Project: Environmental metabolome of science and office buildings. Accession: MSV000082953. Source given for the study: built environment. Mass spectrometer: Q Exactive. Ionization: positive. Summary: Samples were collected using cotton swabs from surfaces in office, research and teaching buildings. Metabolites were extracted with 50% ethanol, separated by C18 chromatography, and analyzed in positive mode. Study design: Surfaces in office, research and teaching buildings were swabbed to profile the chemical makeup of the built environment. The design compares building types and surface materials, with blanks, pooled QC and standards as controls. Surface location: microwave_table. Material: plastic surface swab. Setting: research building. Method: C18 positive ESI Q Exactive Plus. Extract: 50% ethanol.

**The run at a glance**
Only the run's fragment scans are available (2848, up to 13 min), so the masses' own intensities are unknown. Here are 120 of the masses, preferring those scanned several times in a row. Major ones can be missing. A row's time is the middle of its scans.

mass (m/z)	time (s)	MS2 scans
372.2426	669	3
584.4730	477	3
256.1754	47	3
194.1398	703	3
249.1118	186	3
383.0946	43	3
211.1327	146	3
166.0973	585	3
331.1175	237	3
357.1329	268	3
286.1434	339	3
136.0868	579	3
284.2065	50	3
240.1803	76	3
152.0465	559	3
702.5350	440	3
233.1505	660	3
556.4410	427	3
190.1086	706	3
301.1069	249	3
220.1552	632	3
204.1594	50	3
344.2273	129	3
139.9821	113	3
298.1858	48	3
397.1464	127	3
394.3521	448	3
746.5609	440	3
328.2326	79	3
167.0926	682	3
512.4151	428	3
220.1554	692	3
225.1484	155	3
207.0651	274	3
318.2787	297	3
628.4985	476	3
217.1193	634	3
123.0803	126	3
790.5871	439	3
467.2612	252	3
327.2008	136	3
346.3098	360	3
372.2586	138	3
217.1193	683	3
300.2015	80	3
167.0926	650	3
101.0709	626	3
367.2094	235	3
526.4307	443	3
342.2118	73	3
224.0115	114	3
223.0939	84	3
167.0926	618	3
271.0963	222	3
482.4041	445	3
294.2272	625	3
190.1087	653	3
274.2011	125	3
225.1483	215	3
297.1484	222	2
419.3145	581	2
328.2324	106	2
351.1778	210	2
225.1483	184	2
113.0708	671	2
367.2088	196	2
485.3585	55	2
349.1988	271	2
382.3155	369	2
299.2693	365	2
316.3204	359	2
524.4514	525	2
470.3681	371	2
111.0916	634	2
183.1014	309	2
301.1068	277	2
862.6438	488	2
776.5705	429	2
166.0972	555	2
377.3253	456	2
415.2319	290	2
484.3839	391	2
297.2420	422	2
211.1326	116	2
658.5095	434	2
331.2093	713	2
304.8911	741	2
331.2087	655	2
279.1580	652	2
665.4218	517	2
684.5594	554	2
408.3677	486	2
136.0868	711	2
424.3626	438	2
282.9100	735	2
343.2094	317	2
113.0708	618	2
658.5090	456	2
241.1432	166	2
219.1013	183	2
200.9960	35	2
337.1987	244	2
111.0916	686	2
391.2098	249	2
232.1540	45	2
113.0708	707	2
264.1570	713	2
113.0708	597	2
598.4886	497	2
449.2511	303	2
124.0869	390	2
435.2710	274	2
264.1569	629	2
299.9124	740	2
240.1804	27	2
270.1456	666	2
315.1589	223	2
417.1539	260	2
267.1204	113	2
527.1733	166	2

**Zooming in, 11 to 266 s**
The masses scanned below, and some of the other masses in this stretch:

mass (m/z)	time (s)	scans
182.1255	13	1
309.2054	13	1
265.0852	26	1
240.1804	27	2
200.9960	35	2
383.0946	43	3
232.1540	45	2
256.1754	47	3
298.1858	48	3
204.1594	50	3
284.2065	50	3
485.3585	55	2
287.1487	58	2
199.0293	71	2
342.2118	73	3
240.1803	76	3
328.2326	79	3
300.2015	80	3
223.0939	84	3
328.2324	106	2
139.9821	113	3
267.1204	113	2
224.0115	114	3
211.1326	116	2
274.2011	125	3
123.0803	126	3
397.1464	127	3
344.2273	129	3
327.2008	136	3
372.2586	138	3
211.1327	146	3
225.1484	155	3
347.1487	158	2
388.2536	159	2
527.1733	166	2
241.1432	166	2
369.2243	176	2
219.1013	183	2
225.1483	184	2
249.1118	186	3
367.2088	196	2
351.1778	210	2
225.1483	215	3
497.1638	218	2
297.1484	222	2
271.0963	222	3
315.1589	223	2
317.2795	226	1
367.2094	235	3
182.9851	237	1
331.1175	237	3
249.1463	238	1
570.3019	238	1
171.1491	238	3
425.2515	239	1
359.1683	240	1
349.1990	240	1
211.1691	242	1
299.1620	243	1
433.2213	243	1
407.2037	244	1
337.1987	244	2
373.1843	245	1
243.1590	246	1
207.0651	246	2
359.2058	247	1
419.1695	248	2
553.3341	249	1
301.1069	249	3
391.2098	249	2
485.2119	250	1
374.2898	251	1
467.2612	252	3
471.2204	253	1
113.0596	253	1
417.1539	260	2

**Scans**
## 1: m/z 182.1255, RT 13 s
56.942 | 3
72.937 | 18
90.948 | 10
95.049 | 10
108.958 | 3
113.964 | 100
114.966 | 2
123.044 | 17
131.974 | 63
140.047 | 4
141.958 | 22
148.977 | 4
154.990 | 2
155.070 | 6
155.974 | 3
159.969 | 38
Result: Unassigned.

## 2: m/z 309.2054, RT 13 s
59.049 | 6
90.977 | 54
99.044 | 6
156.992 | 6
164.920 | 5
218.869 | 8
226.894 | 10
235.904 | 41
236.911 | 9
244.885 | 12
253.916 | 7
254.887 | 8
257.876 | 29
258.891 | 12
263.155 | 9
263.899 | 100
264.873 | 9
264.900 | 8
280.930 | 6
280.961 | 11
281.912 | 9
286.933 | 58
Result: Low-mass fragments fit 99.044 C5H7O2+, 59.049 C3H7O+.

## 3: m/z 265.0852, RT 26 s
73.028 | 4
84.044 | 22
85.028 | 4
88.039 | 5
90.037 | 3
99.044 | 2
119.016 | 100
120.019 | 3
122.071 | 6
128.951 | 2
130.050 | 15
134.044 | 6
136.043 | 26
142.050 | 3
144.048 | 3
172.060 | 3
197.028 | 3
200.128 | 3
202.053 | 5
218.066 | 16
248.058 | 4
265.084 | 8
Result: [M+H]+ of C9H16N2O5S; best candidate, uncertain: Glutamyl-S-methylcysteine, CSCC(NC(=O)CCC(N)C(=O)O)C(=O)O. Class: Carboxylic acids and derivatives.
Peak assignments: 84.044 C4H6NO+; 88.039 C3H6NO2+; 119.016 C4H7O2S+; 130.050 C5H8NO3+; 134.044 C4H8NO4+; 136.043 C4H10NO2S+; 202.053 C8H12NO3S+ (CH5NO2 lost); 248.058 C9H14NO5S+ (NH3 lost); 265.084 C9H17N2O5S+ precursor
Candidates for C9H16N2O5S [M+H]+, with the chance of each: Glutamyl-S-methylcysteine, CSCC(NC(=O)CCC(N)C(=O)O)C(=O)O 0.65; other 0.35

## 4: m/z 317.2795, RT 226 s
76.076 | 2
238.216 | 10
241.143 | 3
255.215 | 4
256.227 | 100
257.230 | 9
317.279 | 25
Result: Tentative formulas, best first: C17H37N2O3+ 0.32.

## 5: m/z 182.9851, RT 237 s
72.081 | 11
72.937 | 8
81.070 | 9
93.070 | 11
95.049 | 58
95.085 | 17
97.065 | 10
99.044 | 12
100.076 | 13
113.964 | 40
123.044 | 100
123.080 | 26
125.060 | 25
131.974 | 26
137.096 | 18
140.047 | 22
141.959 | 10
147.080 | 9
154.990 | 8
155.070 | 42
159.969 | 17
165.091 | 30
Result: Probably not a sample metabolite as such: iron adduct ion, FeC5H7N2O2+. This scan alone may not settle the call.

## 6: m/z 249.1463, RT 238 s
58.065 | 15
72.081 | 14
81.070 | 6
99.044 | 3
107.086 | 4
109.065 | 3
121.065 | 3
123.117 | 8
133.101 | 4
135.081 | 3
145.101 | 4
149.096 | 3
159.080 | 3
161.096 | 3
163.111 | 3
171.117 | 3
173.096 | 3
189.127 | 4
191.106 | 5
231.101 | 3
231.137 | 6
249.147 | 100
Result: Best ion formula, uncertain: C13H22NaO3+. Another ion of the same compound would help confirm this.
Peak assignments: 81.070 C6H9+; 99.044 C5H7O2+; 107.086 C8H11+; 109.065 C7H9O+; 121.065 C8H9O+; 123.117 C9H15+; 133.101 C10H13+; 135.081 C9H11O+; 145.101 C11H13+; 149.096 C10H13O+; 161.096 C11H13O+; 163.111 C11H15O+; 171.117 C13H15+; 189.127 C13H17O+; 249.147 C13H22NaO3+ precursor

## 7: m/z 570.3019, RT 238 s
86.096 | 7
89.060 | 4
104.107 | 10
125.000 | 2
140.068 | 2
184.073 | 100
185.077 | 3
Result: Low-mass fragments fit 104.107 C5H14NO+, 86.096 C5H12N+. Tentative formulas, best first: C30H45NNaO8+ 0.08.

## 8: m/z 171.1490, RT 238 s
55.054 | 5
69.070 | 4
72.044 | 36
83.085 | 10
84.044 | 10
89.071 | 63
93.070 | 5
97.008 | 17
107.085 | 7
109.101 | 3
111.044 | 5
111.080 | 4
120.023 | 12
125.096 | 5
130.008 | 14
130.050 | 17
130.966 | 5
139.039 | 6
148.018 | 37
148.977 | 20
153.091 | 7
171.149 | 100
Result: Tentatively 3-Cyclohexyl-1,1-dimethylurea, CN(C)C(=O)NC1CCCCC1 or a related isomer (C9H18N2O, [M+H]+).
Peak assignments: 55.054 C4H7+; 69.070 C5H9+; 72.044 C3H6NO+ (C6H13N lost); 83.085 C6H11+ (C3H8N2O lost); 84.044 C4H6NO+ (C5H13N lost); 89.071 C3H9N2O+ (C6H10 lost); 93.070 C7H9+; 107.085 C8H11+; 109.101 C8H13+ (CH6N2O lost); 111.080 C7H11O+ (C2H8N2 lost); 125.096 C8H13O+ (CH6N2 lost); 171.149 C9H19N2O+ precursor
Candidates for C9H18N2O [M+H]+, with the chance of each: 3-Cyclohexyl-1,1-dimethylurea, CN(C)C(=O)NC1CCCCC1 0.47; other 0.53

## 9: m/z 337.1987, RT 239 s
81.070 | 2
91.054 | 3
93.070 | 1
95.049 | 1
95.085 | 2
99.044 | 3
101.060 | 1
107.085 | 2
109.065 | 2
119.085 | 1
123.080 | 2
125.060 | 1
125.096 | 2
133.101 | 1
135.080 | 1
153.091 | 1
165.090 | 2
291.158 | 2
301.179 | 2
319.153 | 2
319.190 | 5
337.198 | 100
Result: Low-mass fragments fit 153.091 C9H13O2+, 135.080 C9H11O+, 133.101 C10H13+, 125.096 C8H13O+, 125.060 C7H9O2+, 123.080 C8H11O+, 119.085 C9H11+, 109.065 C7H9O+, 107.085 C8H11+, 101.060 C5H9O2+, 99.044 C5H7O2+, 95.085 C7H11+, 95.049 C6H7O+, 93.070 C7H9+, 91.054 C7H7+, 81.070 C6H9+.

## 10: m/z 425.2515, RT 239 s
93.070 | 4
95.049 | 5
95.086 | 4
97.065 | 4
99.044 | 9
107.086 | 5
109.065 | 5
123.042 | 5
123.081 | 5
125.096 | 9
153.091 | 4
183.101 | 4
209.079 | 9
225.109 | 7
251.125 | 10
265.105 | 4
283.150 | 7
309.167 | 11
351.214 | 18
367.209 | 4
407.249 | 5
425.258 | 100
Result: Low-mass fragments fit 153.091 C9H13O2+, 125.096 C8H13O+, 123.081 C8H11O+, 109.065 C7H9O+, 107.086 C8H11+, 99.044 C5H7O2+, 97.065 C6H9O+, 95.086 C7H11+, 95.049 C6H7O+, 93.070 C7H9+.

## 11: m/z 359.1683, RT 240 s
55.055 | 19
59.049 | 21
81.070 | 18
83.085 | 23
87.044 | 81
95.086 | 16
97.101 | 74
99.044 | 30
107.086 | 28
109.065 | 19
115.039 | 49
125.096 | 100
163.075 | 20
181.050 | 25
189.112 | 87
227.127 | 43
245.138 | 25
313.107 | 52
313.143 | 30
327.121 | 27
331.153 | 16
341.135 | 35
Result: Best ion formula, uncertain: C17H27O8+.
Peak assignments: 55.055 C4H7+; 59.049 C3H7O+; 81.070 C6H9+; 83.085 C6H11+; 87.044 C4H7O2+; 95.086 C7H11+; 97.101 C7H13+; 99.044 C5H7O2+; 107.086 C8H11+; 109.065 C7H9O+; 115.039 C5H7O3+; 125.096 C8H13O+; 163.075 C10H11O2+; 181.050 C9H9O4+; 189.112 C9H17O4+; 227.127 C12H19O4+; 245.138 C12H21O5+

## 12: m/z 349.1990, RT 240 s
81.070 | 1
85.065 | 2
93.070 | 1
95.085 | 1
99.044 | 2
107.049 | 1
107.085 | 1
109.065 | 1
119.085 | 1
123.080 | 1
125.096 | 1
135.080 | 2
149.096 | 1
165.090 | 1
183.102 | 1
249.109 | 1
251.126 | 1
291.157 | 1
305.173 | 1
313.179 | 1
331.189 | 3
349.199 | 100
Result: Best ion formula, uncertain: C18H30NaO5+. This scan alone may not settle the call.
Peak assignments: 81.070 C6H9+; 85.065 C5H9O+; 93.070 C7H9+; 95.085 C7H11+; 99.044 C5H7O2+; 107.049 C7H7O+; 107.085 C8H11+; 109.065 C7H9O+; 119.085 C9H11+; 123.080 C8H11O+; 125.096 C8H13O+; 135.080 C9H11O+; 149.096 C10H13O+; 165.090 C10H13O2+; 183.102 C10H15O3+; 249.109 C12H18NaO4+; 251.126 C12H20NaO4+ (C6H10O lost); 291.157 C15H24NaO4+ (C3H6O lost); 305.173 C16H26NaO4+ (C2H4O lost); 349.199 C18H30NaO5+ precursor

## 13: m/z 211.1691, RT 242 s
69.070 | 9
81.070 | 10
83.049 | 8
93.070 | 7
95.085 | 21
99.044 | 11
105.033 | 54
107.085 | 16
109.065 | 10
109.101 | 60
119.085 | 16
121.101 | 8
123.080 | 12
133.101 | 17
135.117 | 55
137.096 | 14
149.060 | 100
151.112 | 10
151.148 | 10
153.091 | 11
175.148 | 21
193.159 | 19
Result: Likely formula C13H22O2 ([M+H]+, ion C13H23O2+).
Peak assignments: 69.070 C5H9+; 81.070 C6H9+; 83.049 C5H7O+; 93.070 C7H9+; 95.085 C7H11+; 99.044 C5H7O2+; 107.085 C8H11+; 109.065 C7H9O+; 109.101 C8H13+; 121.101 C9H13+ (C4H10O2 lost); 123.080 C8H11O+ (C5H12O lost); 133.101 C10H13+; 135.117 C10H15+ (C3H8O2 lost); 137.096 C9H13O+ (C4H10O lost); 151.112 C10H15O+ (C3H8O lost); 151.148 C11H19+ (C2H4O2 lost); 153.091 C9H13O2+ (C4H10 lost); 175.148 C13H19+ (2 H2O lost); 193.159 C13H21O+ (H2O lost)

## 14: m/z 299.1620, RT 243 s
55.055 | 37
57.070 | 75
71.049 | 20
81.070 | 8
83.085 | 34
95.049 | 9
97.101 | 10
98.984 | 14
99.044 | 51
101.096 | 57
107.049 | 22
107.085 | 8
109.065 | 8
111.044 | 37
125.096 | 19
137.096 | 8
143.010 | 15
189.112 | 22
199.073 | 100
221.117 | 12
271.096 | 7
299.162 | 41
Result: [M+H]+ of C12H27O6P; probably Bis(2-butoxyethyl) hydrogen phosphate, CCCCOCCOP(=O)(O)OCCOCCCC or a near isomer.
Peak assignments: 55.055 C4H7+; 57.070 C4H9+; 71.049 C4H7O+; 81.070 C6H9+; 83.085 C6H11+; 95.049 C6H7O+; 97.101 C7H13+; 98.984 H4O4P+; 99.044 C5H7O2+; 101.096 C6H13O+; 107.049 C7H7O+; 107.085 C8H11+; 109.065 C7H9O+; 111.044 C6H7O2+; 125.096 C8H13O+; 137.096 C9H13O+; 143.010 C2H8O5P+; 199.073 C6H16O5P+; 299.162 C12H28O6P+ precursor
Candidates for C12H27O6P [M+H]+, with the chance of each: Bis(2-butoxyethyl) hydrogen phosphate, CCCCOCCOP(=O)(O)OCCOCCCC 0.23; other 0.77

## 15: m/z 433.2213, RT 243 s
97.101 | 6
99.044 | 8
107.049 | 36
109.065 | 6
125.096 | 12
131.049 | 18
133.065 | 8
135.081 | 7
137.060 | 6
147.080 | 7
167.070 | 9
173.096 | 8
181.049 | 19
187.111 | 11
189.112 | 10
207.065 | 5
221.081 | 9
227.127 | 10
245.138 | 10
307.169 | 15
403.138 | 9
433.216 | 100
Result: Tentative formulas, best first: C24H33O7+ 0.81. The first would be C24H32O7 as [M+H]+. Assuming C24H33O7+: fragments: 307.169 C21H23O2+, 245.138 C12H21O5+, 227.127 C12H19O4+, 221.081 C12H13O4+, 207.065 C11H11O4+, 189.112 C9H17O4+, 187.111 C13H15O+, 181.049 C9H9O4+, 173.096 C12H13O+, 167.070 C9H11O3+, 147.080 C10H11O+, 137.060 C8H9O2+, 135.081 C9H11O+, 133.065 C9H9O+, 131.049 C9H7O+, 125.096 C8H13O+, 109.065 C7H9O+, 107.049 C7H7O+, 99.044 C5H7O2+, 97.101 C7H13+.

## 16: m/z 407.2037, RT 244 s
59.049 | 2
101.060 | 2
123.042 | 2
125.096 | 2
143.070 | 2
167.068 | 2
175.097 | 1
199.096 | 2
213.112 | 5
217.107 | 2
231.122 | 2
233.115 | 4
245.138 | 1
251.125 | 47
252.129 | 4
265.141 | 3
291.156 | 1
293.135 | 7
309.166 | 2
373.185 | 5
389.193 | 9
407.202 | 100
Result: Likely formula C20H32O7 ([M+Na]+, ion C20H32NaO7+).
Peak assignments: 59.049 C3H7O+; 143.070 C7H11O3+; 167.068 C7H12NaO3+; 199.096 C10H15O4+; 213.112 C11H17O4+; 233.115 C12H18NaO3+; 251.125 C12H20NaO4+; 265.141 C13H22NaO4+; 293.135 C14H22NaO5+; 389.193 C20H30NaO6+ (H2O lost); 407.202 C20H32NaO7+ precursor

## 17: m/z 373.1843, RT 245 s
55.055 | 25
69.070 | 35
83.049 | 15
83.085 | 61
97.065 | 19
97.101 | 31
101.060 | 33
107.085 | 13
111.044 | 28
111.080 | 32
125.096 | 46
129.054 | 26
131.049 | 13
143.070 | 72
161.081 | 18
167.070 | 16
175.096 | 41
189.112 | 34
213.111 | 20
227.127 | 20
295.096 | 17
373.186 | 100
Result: Mass differences fit C6H10O4 to 227.127. Low-mass fragments fit 167.070 C9H11O3+, 161.081 C7H13O4+, 143.070 C7H11O3+, 129.054 C6H9O3+, 125.096 C8H13O+, 111.080 C7H11O+, 111.044 C6H7O2+, 107.085 C8H11+, 101.060 C5H9O2+, 97.101 C7H13+, 97.065 C6H9O+, 83.085 C6H11+, 83.049 C5H7O+, 69.070 C5H9+, 55.055 C4H7+. Tentative formulas, best first: C18H29O8+ 0.27.

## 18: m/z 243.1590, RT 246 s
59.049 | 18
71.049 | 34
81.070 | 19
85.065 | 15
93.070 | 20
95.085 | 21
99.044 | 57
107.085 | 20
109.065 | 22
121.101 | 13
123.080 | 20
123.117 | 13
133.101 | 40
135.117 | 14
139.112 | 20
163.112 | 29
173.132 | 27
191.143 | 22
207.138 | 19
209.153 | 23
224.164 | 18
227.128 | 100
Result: Likely formula C13H22O4 ([M+H]+, ion C13H23O4+).
Peak assignments: 59.049 C3H7O+; 71.049 C4H7O+; 81.070 C6H9+; 85.065 C5H9O+; 93.070 C7H9+; 95.085 C7H11+; 99.044 C5H7O2+; 107.085 C8H11+; 109.065 C7H9O+; 121.101 C9H13+; 123.080 C8H11O+; 123.117 C9H15+; 133.101 C10H13+; 135.117 C10H15+; 139.112 C9H15O+; 163.112 C11H15O+; 207.138 C13H19O2+ (2 H2O lost); 227.128 C12H19O4+ (CH4 lost)

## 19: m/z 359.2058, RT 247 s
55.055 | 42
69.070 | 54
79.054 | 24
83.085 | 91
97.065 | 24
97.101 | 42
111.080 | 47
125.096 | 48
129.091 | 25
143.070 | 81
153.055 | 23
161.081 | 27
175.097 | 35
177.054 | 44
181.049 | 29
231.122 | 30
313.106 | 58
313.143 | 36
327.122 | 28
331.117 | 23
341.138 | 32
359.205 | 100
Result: Best ion formula, uncertain: C18H31O7+.
Peak assignments: 55.055 C4H7+; 69.070 C5H9+; 79.054 C6H7+; 83.085 C6H11+; 97.065 C6H9O+; 97.101 C7H13+; 111.080 C7H11O+; 125.096 C8H13O+; 129.091 C7H13O2+; 143.070 C7H11O3+; 153.055 C8H9O3+; 161.081 C7H13O4+; 175.097 C8H15O4+; 177.054 C10H9O3+; 181.049 C9H9O4+; 231.122 C11H19O5+; 359.205 C18H31O7+ precursor
Candidates for C18H30O7 [M+H]+, with the chance of each: 9-[(8-carboxyoctanoyl)oxy]-9-oxononanoic acid, O=C(O)CCCCCCCC(=O)OC(=O)CCCCCCCC(=O)O 0.16; other 0.84

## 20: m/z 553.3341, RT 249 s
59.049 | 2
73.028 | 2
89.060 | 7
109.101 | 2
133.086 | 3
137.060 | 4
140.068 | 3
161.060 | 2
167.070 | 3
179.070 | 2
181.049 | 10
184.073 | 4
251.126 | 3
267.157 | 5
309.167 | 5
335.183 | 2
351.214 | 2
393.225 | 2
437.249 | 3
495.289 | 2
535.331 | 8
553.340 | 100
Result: Low-mass fragments fit 137.060 C8H9O2+, 133.086 C6H13O3+, 109.101 C8H13+, 89.060 C4H9O2+, 73.028 C3H5O2+, 59.049 C3H7O+.

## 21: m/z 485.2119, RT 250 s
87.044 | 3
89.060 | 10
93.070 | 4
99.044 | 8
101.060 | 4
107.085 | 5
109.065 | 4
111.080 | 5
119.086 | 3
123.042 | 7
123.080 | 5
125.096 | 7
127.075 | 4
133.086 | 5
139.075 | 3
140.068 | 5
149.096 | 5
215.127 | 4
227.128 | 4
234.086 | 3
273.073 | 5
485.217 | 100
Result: Low-mass fragments fit 149.096 C10H13O+, 139.075 C8H11O2+, 133.086 C6H13O3+, 127.075 C7H11O2+, 125.096 C8H13O+, 123.080 C8H11O+, 119.086 C9H11+, 111.080 C7H11O+, 109.065 C7H9O+, 107.085 C8H11+, 101.060 C5H9O2+, 99.044 C5H7O2+, 93.070 C7H9+, 89.060 C4H9O2+, 87.044 C4H7O2+.

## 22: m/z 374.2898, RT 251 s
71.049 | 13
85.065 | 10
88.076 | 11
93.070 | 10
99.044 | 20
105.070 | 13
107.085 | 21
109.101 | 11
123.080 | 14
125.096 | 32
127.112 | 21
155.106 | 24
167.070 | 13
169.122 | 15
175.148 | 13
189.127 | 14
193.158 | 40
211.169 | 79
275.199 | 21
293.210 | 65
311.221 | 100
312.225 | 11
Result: Composition C20H40NO5+; not identified further. This scan alone may not settle the call.
Peak assignments: 71.049 C4H7O+; 85.065 C5H9O+; 93.070 C7H9+; 99.044 C5H7O2+; 105.070 C8H9+; 107.085 C8H11+; 109.101 C8H13+; 123.080 C8H11O+; 125.096 C8H13O+; 127.112 C8H15O+; 155.106 C9H15O2+; 167.070 C9H11O3+; 169.122 C10H17O2+; 175.148 C13H19+; 189.127 C13H17O+; 193.158 C13H21O+; 211.169 C13H23O2+; 275.199 C18H27O2+; 293.210 C18H29O3+; 311.221 C18H31O4+

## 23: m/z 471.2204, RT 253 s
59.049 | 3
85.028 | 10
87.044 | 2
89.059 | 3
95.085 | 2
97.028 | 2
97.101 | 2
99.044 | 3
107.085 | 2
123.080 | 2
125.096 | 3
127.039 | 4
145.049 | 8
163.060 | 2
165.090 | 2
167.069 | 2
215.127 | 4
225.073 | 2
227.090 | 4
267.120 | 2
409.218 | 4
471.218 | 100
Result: Likely formula C21H36O10 ([M+Na]+, ion C21H36NaO10+). This scan alone may not settle the call.
Peak assignments: 59.049 C3H7O+; 85.028 C4H5O2+; 87.044 C4H7O2+; 89.059 C4H9O2+; 95.085 C7H11+; 97.028 C5H5O2+; 97.101 C7H13+; 99.044 C5H7O2+; 107.085 C8H11+; 123.080 C8H11O+; 125.096 C8H13O+; 127.039 C6H7O3+; 145.049 C6H9O4+; 163.060 C6H11O5+; 165.090 C10H13O2+; 167.069 C9H11O3+; 215.127 C11H19O4+; 225.073 C9H14NaO5+; 227.090 C9H16NaO5+; 267.120 C12H20NaO5+; 409.218 C20H34NaO7+ (CH2O3 lost); 471.218 C21H36NaO10+ precursor

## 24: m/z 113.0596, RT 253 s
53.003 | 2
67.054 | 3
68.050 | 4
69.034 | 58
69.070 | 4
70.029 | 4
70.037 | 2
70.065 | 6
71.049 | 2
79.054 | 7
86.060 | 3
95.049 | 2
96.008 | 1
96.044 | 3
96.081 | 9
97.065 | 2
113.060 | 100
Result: Low-mass fragments fit 79.054 C6H7+, 70.029 C3H4NO+, 69.070 C5H9+, 69.034 C4H5O+, 68.050 C4H6N+, 67.054 C5H7+.

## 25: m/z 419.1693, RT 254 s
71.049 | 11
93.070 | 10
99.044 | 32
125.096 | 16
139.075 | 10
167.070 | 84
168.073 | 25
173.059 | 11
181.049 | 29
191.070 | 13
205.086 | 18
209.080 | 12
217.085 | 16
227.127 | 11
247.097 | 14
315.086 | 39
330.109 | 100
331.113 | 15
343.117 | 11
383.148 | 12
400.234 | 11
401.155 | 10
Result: [M+H]+ of C22H26O8; best candidate, uncertain: syringaresinol, COc1cc(C2OCC3C(c4cc(OC)c(O)c(OC)c4)OCC23)cc(OC)c1O.
Peak assignments: 71.049 C4H7O+; 93.070 C7H9+; 99.044 C5H7O2+; 125.096 C8H13O+; 139.075 C8H11O2+; 167.070 C9H11O3+; 173.059 C11H9O2+; 181.049 C9H9O4+; 191.070 C11H11O3+; 205.086 C12H13O3+; 209.080 C11H13O4+; 217.085 C13H13O3+; 227.127 C12H19O4+; 247.097 C14H15O4+; 315.086 C17H15O6+; 330.109 C18H18O6+•; 343.117 C19H19O6+ (C3H8O2 lost); 383.148 C22H23O6+ (2 H2O lost)
Candidates for C22H26O8 [M+H]+, with the chance of each: syringaresinol, COc1cc(C2OCC3C(c4cc(OC)c(O)c(OC)c4)OCC23)cc(OC)c1O 0.60; COc1cc(O)cc(OC)c1C1OCC2C(c3c(OC)cc(O)cc3OC)OCC12 0.03; other 0.37

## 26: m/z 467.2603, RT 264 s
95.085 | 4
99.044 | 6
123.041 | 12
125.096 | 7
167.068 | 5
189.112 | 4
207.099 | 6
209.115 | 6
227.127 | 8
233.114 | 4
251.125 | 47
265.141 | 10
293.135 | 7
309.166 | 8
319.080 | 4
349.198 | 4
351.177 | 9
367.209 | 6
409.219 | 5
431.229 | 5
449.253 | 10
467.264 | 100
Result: Likely formula C23H40O8 ([M+Na]+, ion C23H40NaO8+). This scan alone may not settle the call.
Peak assignments: 95.085 C7H11+; 99.044 C5H7O2+; 123.041 C5H8NaO2+; 125.096 C8H13O+; 167.068 C7H12NaO3+; 189.112 C9H17O4+; 207.099 C10H16NaO3+; 209.115 C10H18NaO3+; 227.127 C12H19O4+; 233.114 C12H18NaO3+; 251.125 C12H20NaO4+; 265.141 C13H22NaO4+; 293.135 C14H22NaO5+; 309.166 C15H26NaO5+; 349.198 C18H30NaO5+; 351.177 C17H28NaO6+; 367.209 C18H32NaO6+; 409.219 C20H34NaO7+ (C3H6O lost); 467.264 C23H40NaO8+ precursor

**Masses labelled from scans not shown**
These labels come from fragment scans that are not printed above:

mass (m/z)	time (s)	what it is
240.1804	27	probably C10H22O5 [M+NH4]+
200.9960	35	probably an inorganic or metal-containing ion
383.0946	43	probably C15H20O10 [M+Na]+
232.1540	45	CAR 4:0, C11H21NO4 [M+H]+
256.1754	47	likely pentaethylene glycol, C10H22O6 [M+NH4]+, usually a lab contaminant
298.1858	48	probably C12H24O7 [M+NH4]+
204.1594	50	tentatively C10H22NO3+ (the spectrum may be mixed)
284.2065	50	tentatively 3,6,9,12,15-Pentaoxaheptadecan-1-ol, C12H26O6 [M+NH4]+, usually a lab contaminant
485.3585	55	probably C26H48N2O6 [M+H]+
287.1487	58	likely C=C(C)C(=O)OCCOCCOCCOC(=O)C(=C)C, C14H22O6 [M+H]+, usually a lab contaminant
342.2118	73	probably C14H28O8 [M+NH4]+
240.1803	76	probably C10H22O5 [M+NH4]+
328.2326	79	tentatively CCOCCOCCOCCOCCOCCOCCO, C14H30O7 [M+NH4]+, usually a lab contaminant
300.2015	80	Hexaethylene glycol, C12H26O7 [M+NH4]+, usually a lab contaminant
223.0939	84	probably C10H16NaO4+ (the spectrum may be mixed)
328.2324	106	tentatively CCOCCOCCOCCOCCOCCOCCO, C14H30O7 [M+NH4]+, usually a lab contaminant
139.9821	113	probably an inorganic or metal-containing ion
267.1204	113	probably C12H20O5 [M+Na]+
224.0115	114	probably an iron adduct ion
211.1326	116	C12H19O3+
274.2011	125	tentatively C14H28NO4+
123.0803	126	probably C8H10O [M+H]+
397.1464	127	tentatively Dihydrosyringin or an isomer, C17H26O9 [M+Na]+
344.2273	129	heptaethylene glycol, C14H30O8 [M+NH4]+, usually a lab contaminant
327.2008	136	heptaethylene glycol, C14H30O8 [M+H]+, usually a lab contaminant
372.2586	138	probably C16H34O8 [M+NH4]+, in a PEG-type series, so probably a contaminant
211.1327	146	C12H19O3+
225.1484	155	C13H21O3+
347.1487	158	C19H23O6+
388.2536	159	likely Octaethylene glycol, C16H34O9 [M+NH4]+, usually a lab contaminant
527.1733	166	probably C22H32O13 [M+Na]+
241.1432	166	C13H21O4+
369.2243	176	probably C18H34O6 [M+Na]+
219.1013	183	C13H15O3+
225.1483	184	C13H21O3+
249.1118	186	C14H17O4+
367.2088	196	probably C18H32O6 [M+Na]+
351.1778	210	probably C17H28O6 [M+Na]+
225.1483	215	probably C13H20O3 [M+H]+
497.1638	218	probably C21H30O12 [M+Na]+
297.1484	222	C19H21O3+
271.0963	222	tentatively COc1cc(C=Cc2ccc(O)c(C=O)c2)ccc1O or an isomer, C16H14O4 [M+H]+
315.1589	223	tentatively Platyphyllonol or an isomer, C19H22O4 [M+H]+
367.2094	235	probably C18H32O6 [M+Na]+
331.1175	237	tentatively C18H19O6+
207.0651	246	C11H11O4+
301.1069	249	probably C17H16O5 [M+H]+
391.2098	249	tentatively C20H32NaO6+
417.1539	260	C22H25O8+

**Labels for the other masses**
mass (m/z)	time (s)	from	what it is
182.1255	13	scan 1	unassigned
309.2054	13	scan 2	unassigned
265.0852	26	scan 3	tentatively Glutamyl-S-methylcysteine, C9H16N2O5S [M+H]+
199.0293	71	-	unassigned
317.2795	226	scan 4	unassigned
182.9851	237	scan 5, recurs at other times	probably an iron adduct ion (perhaps background, or a peak's tail)
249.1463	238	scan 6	tentatively C13H22NaO3+
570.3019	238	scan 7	unassigned
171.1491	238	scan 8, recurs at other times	tentatively 3-Cyclohexyl-1,1-dimethylurea or an isomer, C9H18N2O [M+H]+ (perhaps background, or a peak's tail)
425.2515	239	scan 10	unassigned
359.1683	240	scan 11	tentatively C17H27O8+
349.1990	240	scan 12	tentatively C18H30NaO5+
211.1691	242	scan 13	probably C13H22O2 [M+H]+
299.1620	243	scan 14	likely Bis(2-butoxyethyl) hydrogen phosphate or an isomer, C12H27O6P [M+H]+, usually a lab contaminant
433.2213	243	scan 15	unassigned
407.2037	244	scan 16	probably C20H32O7 [M+Na]+
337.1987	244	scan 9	unassigned
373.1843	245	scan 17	unassigned
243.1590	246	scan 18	probably C13H22O4 [M+H]+
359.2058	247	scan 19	tentatively C18H31O7+
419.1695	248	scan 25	tentatively syringaresinol, C22H26O8 [M+H]+
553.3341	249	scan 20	unassigned
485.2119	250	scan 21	unassigned
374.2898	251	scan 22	probably C20H40NO5+
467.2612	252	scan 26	probably C23H40O8 [M+Na]+
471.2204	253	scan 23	probably C21H36O10 [M+Na]+
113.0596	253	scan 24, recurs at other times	unassigned (perhaps background, or a peak's tail)